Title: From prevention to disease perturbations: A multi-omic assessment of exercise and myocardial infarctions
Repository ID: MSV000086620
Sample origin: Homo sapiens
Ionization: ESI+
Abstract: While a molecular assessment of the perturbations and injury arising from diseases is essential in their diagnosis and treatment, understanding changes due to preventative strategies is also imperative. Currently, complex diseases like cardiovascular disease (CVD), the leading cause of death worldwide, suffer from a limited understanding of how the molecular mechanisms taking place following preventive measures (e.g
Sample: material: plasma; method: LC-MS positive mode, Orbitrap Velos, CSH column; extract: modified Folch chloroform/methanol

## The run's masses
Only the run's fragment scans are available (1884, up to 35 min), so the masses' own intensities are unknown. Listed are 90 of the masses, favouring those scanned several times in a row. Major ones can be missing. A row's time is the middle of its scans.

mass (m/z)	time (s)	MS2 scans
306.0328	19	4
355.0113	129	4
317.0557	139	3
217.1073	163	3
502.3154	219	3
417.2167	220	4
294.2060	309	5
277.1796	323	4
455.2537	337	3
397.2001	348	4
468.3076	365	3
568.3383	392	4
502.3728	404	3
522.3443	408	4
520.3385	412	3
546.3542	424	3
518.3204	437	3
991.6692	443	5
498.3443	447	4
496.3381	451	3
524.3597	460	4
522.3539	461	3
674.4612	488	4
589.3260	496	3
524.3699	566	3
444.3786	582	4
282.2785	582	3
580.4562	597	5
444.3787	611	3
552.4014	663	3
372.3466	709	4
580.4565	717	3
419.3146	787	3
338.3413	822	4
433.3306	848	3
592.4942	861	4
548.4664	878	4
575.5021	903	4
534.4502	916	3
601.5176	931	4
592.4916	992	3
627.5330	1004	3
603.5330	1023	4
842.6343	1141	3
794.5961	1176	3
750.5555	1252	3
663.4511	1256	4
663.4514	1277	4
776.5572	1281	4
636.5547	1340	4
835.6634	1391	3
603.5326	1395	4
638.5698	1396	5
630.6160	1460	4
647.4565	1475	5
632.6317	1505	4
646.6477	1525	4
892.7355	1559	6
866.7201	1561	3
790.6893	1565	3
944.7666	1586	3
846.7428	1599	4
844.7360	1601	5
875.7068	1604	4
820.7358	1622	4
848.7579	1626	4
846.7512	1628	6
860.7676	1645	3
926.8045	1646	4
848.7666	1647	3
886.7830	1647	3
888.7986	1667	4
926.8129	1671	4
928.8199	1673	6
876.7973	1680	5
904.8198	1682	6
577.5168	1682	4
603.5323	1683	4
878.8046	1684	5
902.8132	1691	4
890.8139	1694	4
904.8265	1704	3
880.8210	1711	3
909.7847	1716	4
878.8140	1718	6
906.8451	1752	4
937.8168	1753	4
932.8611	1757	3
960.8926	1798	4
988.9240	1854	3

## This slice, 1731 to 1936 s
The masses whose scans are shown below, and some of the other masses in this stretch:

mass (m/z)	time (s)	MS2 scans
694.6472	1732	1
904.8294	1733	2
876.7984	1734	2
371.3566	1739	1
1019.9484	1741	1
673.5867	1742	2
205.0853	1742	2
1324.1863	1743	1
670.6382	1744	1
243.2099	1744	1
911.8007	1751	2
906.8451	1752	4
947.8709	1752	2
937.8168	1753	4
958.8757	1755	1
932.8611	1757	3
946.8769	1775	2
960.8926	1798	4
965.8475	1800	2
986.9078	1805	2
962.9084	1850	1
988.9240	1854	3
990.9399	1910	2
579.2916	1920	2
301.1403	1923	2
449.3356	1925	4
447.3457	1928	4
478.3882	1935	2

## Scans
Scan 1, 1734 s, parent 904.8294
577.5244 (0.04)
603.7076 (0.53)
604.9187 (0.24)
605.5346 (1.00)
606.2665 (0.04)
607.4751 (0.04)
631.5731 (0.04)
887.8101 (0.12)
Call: Composition C57H110NO6+; not identified further. A better scan would help confirm this. Estimated probability 0.95.
Peaks:
- 605.5346 = C38H71NO4+•

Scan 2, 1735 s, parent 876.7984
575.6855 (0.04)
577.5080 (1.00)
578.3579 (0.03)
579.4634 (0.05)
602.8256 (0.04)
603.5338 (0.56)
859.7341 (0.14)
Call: Composition C55H106NO6+; not identified further. Estimated probability 0.98. Class: Glycerolipids.
Peaks:
- 577.5080 = C36H67NO4+•
- 579.4634 = C35H63O6+
- 603.5338 = C39H71O4+

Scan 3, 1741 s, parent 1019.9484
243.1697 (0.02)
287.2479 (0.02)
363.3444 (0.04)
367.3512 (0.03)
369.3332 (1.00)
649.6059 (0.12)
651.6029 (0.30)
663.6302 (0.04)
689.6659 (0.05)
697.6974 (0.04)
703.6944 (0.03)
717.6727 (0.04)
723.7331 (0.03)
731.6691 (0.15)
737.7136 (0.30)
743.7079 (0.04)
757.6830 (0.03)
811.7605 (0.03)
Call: Ion formula probably C72H123O2+. A better scan would help confirm this. Some main peaks are unassigned, so the spectrum may be mixed.

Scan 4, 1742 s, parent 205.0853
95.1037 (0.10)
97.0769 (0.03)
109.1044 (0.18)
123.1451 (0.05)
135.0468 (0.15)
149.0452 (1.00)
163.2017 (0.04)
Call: Likely siloxane background ion. Estimated probability 0.95.

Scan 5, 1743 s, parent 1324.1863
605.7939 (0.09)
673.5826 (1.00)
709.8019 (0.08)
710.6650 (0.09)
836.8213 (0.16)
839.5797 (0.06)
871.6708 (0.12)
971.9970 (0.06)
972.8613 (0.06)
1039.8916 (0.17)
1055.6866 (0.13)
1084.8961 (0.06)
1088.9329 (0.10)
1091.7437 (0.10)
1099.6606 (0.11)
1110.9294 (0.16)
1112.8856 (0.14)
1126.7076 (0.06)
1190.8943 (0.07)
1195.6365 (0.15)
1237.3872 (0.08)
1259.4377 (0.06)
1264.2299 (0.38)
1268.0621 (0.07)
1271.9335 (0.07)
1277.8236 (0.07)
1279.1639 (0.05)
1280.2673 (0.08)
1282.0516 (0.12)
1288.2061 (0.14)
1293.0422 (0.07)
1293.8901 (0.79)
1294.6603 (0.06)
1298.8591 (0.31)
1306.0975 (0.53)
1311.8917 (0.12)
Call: Composition C90H156NaO4+; not identified further. This ion alone may not settle the call.

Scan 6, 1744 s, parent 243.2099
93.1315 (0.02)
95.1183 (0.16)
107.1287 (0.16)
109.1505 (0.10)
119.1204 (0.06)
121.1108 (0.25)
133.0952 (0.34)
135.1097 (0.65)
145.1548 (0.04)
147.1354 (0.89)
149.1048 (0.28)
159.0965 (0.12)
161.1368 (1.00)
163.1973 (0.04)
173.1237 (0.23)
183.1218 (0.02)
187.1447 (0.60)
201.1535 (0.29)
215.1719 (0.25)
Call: Composition C18H27+; not identified further. A better scan would help confirm this. Some main peaks are unassigned, so the spectrum may be mixed.

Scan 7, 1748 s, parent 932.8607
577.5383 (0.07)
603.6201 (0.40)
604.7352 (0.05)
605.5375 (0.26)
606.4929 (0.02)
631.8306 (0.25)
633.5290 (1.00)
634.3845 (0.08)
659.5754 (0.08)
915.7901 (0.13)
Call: Ion formula probably C59H114NO6+.

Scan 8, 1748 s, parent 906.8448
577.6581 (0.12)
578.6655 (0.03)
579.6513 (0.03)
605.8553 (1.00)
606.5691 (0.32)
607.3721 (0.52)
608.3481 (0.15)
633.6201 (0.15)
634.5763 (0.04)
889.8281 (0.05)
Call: Ion formula probably C57H112NO6+. Some main peaks are unassigned, so the spectrum may be mixed.

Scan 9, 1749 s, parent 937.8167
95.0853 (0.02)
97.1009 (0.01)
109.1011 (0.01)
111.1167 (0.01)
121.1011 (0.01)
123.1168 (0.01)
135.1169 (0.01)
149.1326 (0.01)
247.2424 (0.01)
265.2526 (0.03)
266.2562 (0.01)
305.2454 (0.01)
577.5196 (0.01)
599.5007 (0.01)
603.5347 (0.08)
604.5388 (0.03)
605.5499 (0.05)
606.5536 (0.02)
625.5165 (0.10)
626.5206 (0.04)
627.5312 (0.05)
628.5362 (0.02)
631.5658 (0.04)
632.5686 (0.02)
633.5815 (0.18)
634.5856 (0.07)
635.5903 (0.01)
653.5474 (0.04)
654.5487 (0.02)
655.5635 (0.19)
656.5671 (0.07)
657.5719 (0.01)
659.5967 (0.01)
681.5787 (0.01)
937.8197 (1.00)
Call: Likely formula C59H110O6 ([M+Na]+, ion C59H110NaO6+). Estimated probability 0.93.
Peaks:
- 95.0853 = C7H11+
- 97.1009 = C7H13+
- 109.1011 = C8H13+
- 111.1167 = C8H15+
- 121.1011 = C9H13+
- 123.1168 = C9H15+
- 135.1169 = C10H15+
- 247.2424 = C18H31+
- 265.2526 = C18H33O+
- 577.5196 = C37H69O4+
- 603.5347 = C39H71O4+
- 625.5165 = C39H70NaO4+
- 653.5474 = C41H74NaO4+
- 681.5787 = C43H78NaO4+
- 937.8197 = C59H110NaO6+ (precursor)

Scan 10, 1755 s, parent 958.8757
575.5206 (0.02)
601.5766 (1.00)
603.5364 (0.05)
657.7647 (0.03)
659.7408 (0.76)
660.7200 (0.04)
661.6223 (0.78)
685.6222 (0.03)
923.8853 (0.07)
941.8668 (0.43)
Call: Likely formula C61H112O6 ([M+NH4]+, ion C61H116NO6+). Estimated probability 1.00. Class: Glycerolipids.
Peaks:
- 601.5766 = C37H77O5+
- 603.5364 = C39H71O4+
- 659.7408 = C47H95+

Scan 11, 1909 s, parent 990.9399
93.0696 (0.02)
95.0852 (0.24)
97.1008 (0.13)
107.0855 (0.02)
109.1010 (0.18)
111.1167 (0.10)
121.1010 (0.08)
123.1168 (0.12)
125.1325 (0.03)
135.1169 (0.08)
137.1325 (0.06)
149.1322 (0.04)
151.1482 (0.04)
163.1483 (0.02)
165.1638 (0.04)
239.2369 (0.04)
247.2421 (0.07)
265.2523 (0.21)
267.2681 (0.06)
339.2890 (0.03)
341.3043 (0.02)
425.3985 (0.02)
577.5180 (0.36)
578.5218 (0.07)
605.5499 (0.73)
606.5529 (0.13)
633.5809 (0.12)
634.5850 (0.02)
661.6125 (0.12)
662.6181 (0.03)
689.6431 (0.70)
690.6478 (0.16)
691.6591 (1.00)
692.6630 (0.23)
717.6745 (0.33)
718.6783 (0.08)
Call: [M+NH4]+ of TG 60:1, C63H120O6 (rule-based lipid annotation).
Peaks:
- 95.0852 = C7H11+
- 97.1008 = C7H13+
- 109.1010 = C8H13+
- 111.1167 = C8H15+
- 121.1010 = C9H13+
- 123.1168 = C9H15+
- 135.1169 = C10H15+
- 137.1325 = C10H17+
- 149.1322 = C11H17+
- 151.1482 = C11H19+
- 247.2421 = C18H31+
- 265.2523 = C18H33O+
- 267.2681 = C18H35O+
- 577.5180 = C37H69O4+
- 605.5499 = C39H73O4+
- 633.5809 = C41H77O4+
- 661.6125 = C43H81O4+
- 689.6431 = C45H85O4+
- 691.6591 = C45H87O4+
- 717.6745 = C47H89O4+

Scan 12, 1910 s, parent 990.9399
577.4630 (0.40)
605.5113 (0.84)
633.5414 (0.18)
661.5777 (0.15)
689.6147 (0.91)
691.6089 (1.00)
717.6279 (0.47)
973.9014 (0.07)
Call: Ion formula probably C63H124NO6+. Some main peaks are unassigned, so the spectrum may be mixed.

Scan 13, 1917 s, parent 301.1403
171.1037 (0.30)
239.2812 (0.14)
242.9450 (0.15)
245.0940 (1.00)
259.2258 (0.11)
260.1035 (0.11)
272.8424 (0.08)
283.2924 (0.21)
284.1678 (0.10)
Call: Ion formula probably C16H22NaO4+.

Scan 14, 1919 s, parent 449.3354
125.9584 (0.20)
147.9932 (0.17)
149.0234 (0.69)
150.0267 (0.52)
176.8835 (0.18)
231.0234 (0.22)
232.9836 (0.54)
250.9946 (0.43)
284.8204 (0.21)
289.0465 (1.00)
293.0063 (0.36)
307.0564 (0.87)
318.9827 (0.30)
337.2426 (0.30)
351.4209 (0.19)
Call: Ion formula probably C26H45N2O4+. A better scan would help confirm this.

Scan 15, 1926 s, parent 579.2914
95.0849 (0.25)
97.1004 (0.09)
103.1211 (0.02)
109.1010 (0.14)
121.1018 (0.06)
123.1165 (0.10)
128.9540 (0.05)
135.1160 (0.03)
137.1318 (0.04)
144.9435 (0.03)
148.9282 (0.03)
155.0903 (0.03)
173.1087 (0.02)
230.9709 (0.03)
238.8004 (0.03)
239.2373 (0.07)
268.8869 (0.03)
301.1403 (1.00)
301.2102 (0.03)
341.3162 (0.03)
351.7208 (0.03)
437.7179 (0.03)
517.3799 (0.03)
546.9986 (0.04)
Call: Ion formula probably C32H44NaO8+. Estimated probability 0.59.
Peaks:
- 95.0849 = C7H11+
- 97.1004 = C7H13+
- 109.1010 = C8H13+
- 121.1018 = C9H13+
- 123.1165 = C9H15+
- 239.2373 = C16H31O+
- 301.1403 = C16H22NaO4+

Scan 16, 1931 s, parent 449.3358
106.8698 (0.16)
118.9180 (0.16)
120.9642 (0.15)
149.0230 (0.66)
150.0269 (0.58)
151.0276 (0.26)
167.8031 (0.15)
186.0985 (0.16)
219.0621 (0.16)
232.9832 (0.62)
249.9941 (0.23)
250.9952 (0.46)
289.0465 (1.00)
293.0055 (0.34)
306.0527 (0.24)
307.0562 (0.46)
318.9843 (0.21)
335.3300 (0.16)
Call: Ion formula probably C26H45N2O4+. A better scan would help confirm this.

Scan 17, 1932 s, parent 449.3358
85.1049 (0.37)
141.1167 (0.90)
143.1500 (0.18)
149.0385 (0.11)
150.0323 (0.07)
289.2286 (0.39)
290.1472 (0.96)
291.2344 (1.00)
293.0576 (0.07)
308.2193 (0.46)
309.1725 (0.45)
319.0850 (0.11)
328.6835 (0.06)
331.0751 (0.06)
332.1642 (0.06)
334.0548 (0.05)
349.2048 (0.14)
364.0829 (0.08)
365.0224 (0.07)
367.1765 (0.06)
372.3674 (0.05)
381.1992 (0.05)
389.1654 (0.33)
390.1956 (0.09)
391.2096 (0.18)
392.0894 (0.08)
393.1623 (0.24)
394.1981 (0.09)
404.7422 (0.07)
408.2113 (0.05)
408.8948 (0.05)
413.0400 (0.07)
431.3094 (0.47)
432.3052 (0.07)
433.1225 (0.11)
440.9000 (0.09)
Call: Ion formula probably C26H45N2O4+. A better scan would help confirm this. Some main peaks are unassigned, so the spectrum may be mixed.

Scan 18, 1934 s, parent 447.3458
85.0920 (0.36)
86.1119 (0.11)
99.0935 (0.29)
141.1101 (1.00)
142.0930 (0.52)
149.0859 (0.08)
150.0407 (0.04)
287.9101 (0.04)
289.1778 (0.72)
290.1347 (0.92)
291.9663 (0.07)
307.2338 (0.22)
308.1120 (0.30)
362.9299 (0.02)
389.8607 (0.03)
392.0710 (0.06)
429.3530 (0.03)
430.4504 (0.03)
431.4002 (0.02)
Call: Ion formula probably C28H47O4+. A better scan would help confirm this. Some main peaks are unassigned, so the spectrum may be mixed.

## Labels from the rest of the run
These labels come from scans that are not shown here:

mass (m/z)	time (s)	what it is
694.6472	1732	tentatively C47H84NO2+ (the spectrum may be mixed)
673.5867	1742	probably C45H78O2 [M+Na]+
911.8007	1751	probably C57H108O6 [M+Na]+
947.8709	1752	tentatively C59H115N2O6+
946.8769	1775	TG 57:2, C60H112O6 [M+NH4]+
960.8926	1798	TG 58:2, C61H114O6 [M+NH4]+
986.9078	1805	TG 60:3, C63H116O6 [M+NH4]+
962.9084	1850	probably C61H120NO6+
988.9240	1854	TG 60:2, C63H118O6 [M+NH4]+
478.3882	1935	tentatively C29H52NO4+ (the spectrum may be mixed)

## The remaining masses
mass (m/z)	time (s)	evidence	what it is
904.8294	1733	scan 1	probably C57H110NO6+
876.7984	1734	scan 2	C55H106NO6+
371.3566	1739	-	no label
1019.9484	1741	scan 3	tentatively C72H123O2+ (the spectrum may be mixed)
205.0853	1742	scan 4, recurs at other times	probably a siloxane background ion (perhaps background, or a peak's tail)
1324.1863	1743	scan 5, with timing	probably [2M+Na]+ of the molecule that gives 673.5867 (C45H78O2)
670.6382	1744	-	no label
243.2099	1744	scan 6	probably C18H27+ (the spectrum may be mixed)
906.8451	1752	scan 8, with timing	probably [M+NH4]+ of the molecule that gives 911.8007 (C57H108O6)
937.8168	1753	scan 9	probably C59H110O6 [M+Na]+
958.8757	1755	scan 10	probably C61H112O6 [M+NH4]+
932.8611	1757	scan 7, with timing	probably [M+NH4]+ of the molecule that gives 937.8168 (C59H110O6)
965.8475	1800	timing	probably [M+Na]+ of the molecule that gives 960.8926 (TG 58:2)
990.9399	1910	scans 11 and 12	TG 60:1, C63H120O6 [M+NH4]+
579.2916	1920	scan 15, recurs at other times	tentatively C32H44NaO8+ (perhaps background, or a peak's tail)
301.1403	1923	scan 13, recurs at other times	tentatively C16H22NaO4+ (perhaps background, or a peak's tail)
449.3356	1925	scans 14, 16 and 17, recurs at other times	tentatively C26H45N2O4+ (perhaps background, or a peak's tail)
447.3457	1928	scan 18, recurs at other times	tentatively C28H47O4+ (the spectrum may be mixed) (perhaps background, or a peak's tail)

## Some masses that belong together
- At 1742 s, 2 masses probably come from one molecule, C45H78O2: 673.5867 [M+Na]+ and 1324.1863 [2M+Na]+.
- At 1751 s, 2 masses probably come from one molecule, C57H108O6: 911.8007 [M+Na]+ and 906.8451 [M+NH4]+.
- At 1753 s, 2 masses probably come from one molecule, C59H110O6: 937.8168 [M+Na]+ and 932.8611 [M+NH4]+.
- At 1798 s, 2 masses probably come from one molecule, TG 58:2 (C61H114O6): 960.8926 [M+NH4]+ and 965.8475 [M+Na]+.